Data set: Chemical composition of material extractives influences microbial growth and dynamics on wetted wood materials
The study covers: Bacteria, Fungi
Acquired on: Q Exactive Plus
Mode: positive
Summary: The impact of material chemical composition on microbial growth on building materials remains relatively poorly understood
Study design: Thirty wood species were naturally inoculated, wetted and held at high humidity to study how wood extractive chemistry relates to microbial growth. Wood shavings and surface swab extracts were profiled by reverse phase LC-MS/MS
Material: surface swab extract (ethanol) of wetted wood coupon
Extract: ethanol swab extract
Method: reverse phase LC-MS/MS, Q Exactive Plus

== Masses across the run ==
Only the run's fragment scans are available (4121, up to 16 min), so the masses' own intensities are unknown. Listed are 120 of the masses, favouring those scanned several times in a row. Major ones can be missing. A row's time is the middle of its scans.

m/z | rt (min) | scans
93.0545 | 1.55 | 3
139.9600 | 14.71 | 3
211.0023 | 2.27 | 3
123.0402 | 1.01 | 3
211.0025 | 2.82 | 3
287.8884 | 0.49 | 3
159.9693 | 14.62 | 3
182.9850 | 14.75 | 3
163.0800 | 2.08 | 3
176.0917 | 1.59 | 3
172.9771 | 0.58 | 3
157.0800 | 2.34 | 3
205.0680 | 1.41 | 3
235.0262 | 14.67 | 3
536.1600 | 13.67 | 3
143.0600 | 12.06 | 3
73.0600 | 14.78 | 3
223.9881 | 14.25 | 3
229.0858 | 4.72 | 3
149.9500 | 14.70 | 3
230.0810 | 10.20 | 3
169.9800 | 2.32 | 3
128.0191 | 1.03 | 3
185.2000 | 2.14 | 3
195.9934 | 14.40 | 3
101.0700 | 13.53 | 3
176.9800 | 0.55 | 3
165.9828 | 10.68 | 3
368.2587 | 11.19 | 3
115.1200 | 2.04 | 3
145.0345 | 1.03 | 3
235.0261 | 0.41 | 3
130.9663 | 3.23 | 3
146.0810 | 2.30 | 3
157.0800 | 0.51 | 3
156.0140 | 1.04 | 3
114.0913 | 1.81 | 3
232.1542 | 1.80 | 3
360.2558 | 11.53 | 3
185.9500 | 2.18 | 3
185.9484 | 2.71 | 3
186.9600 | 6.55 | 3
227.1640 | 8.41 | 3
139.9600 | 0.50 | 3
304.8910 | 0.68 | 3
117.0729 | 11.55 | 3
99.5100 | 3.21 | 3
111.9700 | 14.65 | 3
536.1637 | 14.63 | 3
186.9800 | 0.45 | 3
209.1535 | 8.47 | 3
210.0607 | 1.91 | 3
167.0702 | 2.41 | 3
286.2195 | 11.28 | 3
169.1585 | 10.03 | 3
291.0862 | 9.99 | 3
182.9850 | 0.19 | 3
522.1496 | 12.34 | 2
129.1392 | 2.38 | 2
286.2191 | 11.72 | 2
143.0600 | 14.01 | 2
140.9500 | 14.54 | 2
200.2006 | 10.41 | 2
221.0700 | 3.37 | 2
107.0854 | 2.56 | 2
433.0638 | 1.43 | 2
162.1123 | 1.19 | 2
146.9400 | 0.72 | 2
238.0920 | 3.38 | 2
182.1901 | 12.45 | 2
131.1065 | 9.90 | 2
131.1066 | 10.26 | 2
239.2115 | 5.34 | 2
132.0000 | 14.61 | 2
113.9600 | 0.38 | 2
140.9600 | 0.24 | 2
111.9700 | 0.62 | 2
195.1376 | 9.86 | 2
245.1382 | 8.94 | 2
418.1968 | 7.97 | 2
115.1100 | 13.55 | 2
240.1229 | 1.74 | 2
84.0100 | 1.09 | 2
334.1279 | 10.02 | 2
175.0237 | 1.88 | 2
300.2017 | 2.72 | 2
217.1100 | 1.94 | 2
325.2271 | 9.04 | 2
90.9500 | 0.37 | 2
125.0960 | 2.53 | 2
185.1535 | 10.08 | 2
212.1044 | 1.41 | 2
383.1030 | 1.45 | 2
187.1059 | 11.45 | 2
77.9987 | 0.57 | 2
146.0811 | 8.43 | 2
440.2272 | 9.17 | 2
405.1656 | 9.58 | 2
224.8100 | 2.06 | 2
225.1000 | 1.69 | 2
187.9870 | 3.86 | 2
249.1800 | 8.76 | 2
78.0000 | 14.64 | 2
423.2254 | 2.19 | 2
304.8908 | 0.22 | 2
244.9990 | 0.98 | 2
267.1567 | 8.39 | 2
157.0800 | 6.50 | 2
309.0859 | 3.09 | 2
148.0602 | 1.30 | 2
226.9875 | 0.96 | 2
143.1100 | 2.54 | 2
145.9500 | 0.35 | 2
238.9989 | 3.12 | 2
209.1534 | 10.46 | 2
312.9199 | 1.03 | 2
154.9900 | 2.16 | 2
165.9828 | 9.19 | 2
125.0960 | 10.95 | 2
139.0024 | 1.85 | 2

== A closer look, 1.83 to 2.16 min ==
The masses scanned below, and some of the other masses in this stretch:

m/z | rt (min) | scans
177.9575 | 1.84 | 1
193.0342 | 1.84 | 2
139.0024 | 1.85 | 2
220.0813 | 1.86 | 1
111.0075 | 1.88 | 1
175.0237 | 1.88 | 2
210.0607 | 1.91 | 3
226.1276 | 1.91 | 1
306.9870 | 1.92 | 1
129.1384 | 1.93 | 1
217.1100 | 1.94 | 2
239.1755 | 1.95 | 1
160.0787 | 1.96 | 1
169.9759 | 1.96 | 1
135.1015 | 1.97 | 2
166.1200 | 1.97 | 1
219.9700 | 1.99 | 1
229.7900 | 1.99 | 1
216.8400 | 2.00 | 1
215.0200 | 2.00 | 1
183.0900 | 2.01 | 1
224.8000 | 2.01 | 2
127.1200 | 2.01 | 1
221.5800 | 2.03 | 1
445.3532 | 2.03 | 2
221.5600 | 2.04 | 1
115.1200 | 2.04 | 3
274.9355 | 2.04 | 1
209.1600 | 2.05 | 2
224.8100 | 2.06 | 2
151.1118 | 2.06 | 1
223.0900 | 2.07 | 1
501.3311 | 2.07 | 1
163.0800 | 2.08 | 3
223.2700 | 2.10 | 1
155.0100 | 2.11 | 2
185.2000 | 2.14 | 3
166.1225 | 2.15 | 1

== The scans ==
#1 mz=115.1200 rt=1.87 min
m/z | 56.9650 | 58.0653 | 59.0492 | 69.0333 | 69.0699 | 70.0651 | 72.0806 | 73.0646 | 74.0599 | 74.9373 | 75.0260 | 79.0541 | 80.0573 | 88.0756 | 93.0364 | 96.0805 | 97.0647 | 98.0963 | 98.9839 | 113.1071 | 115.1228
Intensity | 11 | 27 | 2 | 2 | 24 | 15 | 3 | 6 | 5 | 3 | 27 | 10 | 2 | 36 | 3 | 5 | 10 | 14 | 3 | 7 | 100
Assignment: Possibly a dimer of the ion at 58.0653.

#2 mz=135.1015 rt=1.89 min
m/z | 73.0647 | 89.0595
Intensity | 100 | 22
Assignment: [M+H]+ of C6H14O3, probably 2-(2-Ethoxyethoxy)ethanol, CCOCCOCCO. Class: Organooxygen compounds.
Fragment ions: m/z 89.0595 C4H9O2+ loss of C2H6O; m/z 73.0647 C4H9O+ from *CCOCC
Possible structures for C6H14O3 [M+H]+ (probability): 2-(2-Ethoxyethoxy)ethanol, CCOCCOCCO: 0.80; something else: 0.20

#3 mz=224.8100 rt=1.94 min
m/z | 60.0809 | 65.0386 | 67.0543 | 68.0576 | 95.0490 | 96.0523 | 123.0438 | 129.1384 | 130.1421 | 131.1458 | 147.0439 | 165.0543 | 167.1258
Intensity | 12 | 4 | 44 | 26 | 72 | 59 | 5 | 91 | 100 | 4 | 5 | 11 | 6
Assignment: Unassigned.

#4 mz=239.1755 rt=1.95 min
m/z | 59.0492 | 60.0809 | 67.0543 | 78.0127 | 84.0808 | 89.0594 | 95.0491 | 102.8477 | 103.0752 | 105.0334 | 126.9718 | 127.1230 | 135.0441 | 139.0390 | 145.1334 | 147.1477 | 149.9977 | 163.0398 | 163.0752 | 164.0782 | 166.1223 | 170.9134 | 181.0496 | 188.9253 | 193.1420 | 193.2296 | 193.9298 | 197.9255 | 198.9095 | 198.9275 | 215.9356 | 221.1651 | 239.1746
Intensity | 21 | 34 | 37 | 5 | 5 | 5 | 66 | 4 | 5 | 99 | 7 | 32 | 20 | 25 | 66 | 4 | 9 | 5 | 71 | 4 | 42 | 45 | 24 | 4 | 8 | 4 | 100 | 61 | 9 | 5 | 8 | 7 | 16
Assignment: Fragments with one fitting formula: 127.1230 C7H15N2+, 89.0594 C4H9O2+, 84.0808 C5H10N+, 60.0809 C3H10N+, 59.0492 C3H7O+.

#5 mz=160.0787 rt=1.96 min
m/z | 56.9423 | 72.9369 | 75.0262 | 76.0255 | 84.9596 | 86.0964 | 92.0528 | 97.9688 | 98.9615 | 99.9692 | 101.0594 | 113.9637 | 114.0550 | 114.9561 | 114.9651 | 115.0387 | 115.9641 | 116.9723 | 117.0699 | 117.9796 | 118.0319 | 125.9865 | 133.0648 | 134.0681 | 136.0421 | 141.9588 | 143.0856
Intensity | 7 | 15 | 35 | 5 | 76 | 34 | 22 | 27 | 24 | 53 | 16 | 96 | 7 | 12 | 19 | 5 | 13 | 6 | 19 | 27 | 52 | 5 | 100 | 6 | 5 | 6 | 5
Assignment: Precursor loses C3H6 to 118.0319. Fragments with one fitting formula: 86.0964 C5H12N+.

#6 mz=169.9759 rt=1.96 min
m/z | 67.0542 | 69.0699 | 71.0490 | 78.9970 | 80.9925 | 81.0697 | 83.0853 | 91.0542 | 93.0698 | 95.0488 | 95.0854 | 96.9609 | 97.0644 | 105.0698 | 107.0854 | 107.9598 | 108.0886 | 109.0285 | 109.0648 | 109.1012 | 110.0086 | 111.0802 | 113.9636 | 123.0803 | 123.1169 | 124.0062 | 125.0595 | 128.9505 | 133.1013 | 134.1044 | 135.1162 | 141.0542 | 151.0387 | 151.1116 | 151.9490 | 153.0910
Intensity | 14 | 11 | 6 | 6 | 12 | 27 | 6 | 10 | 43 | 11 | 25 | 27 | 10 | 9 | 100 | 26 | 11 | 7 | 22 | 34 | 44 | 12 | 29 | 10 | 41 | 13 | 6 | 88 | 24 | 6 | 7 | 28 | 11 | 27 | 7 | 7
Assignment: No annotation.

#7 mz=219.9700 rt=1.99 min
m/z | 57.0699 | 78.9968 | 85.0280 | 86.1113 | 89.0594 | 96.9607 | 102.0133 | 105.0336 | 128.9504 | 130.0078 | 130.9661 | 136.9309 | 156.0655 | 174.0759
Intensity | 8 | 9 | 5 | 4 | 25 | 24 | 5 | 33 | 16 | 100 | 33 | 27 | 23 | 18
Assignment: No confident match or formula.

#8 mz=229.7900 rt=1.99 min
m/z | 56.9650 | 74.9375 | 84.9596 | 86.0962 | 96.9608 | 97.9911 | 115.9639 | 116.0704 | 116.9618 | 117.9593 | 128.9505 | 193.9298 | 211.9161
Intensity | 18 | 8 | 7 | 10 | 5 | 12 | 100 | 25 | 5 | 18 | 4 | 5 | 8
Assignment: No annotation.

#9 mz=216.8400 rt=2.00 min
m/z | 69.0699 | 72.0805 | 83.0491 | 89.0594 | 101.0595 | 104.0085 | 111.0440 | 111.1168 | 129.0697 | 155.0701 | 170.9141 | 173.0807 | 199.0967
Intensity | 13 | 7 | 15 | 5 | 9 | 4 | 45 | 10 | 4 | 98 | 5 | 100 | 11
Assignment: No confident match or formula.

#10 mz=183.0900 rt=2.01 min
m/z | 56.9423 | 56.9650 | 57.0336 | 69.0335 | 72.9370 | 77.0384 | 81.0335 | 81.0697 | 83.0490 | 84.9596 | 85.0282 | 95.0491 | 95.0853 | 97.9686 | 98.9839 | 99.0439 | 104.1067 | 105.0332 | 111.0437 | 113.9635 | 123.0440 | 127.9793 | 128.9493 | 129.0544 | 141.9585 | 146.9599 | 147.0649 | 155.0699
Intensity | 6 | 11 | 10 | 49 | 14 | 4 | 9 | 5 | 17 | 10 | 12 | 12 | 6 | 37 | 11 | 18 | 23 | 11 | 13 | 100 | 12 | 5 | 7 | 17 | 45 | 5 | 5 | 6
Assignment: Fragments with one fitting formula: 104.1067 C5H14NO+.

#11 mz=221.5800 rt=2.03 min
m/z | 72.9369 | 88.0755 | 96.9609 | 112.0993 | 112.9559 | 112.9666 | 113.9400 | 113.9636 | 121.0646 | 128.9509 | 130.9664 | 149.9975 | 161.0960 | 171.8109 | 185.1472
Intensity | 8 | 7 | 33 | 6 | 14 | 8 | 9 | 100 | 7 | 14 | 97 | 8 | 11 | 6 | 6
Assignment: Likely inorganic or metal-containing ion.

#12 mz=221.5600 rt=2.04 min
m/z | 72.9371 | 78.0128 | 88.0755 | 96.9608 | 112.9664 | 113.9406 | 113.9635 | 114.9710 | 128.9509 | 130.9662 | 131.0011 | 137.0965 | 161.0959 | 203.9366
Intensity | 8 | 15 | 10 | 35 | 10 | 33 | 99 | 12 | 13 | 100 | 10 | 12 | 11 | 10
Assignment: Likely inorganic or metal-containing ion.

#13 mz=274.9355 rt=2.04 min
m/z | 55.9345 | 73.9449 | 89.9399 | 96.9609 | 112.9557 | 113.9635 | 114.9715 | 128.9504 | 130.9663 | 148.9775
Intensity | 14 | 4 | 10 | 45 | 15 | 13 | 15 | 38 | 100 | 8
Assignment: Likely inorganic or metal-containing ion.

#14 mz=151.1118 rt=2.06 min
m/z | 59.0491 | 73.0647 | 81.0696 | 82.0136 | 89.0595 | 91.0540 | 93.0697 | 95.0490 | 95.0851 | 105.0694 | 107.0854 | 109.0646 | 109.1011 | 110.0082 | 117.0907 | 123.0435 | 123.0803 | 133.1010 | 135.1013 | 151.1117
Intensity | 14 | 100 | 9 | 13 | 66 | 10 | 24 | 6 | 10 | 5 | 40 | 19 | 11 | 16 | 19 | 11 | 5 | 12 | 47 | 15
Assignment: Composition C10H15O+; not identified further.
Fragment ions: m/z 151.1117 C10H15O+ (precursor); m/z 133.1010 C10H13+ loss of H2O; m/z 123.0803 C8H11O+ loss of C2H4; m/z 109.1011 C8H13+ loss of C2H2O; m/z 109.0646 C7H9O+ loss of C3H6; m/z 107.0854 C8H11+ loss of C2H4O; m/z 105.0694 C8H9+ loss of C2H6O; m/z 95.0851 C7H11+ loss of C3H4O; m/z 95.0490 C6H7O+ loss of C4H8; m/z 93.0697 C7H9+ loss of C3H6O; m/z 91.0540 C7H7+ loss of C3H8O; m/z 81.0696 C6H9+ loss of C4H6O; m/z 73.0647 C4H9O+ loss of C6H6; m/z 59.0491 C3H7O+ loss of C7H8

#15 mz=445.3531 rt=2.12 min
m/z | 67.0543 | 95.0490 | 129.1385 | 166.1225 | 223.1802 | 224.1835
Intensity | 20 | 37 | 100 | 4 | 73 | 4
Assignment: Composition C26H45N4O2+; not identified further.
Fragment ions: m/z 223.1802 C13H23N2O+; m/z 166.1225 C10H16NO+; m/z 129.1385 C7H17N2+; m/z 95.0490 C6H7O+; m/z 67.0543 C5H7+

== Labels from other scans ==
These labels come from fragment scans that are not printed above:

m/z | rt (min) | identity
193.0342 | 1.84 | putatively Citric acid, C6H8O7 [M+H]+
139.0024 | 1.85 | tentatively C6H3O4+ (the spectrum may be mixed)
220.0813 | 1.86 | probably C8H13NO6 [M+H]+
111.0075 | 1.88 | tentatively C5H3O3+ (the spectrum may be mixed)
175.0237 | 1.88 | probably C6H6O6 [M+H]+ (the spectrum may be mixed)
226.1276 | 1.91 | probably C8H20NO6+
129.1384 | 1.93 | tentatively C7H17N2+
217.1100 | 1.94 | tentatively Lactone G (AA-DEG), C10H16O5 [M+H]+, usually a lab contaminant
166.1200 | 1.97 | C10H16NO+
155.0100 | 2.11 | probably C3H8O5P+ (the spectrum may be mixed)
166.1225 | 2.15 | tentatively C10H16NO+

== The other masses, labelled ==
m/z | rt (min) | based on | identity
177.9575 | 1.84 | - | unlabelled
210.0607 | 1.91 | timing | probably [M+NH4]+ of the molecule that gives 193.0342 (putatively Citric acid)
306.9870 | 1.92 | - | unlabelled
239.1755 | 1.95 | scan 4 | unlabelled
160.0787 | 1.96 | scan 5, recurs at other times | unlabelled (perhaps background, or a peak's tail)
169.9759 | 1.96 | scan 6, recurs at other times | unlabelled (perhaps background, or a peak's tail)
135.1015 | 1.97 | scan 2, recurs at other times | likely 2-(2-Ethoxyethoxy)ethanol, C6H14O3 [M+H]+, usually a lab contaminant (perhaps background, or a peak's tail)
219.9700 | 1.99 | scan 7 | unlabelled
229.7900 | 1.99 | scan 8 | unlabelled
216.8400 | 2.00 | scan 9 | unlabelled
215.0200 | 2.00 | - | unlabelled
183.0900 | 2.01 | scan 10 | unlabelled
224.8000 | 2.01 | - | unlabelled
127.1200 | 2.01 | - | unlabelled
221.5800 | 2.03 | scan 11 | probably an inorganic or metal-containing ion
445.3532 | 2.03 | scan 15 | C26H45N4O2+
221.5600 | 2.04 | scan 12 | probably an inorganic or metal-containing ion
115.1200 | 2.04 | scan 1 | unlabelled
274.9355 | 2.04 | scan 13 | probably an inorganic or metal-containing ion
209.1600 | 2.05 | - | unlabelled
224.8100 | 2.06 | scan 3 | unlabelled
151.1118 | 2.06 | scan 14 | C10H15O+
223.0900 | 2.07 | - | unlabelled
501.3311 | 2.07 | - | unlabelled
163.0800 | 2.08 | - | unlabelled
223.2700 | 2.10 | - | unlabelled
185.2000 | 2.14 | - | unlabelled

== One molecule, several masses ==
- At 1.84 min, 2 masses probably come from one molecule, putatively Citric acid (C6H8O7): 193.0342 [M+H]+ and 210.0607 [M+NH4]+.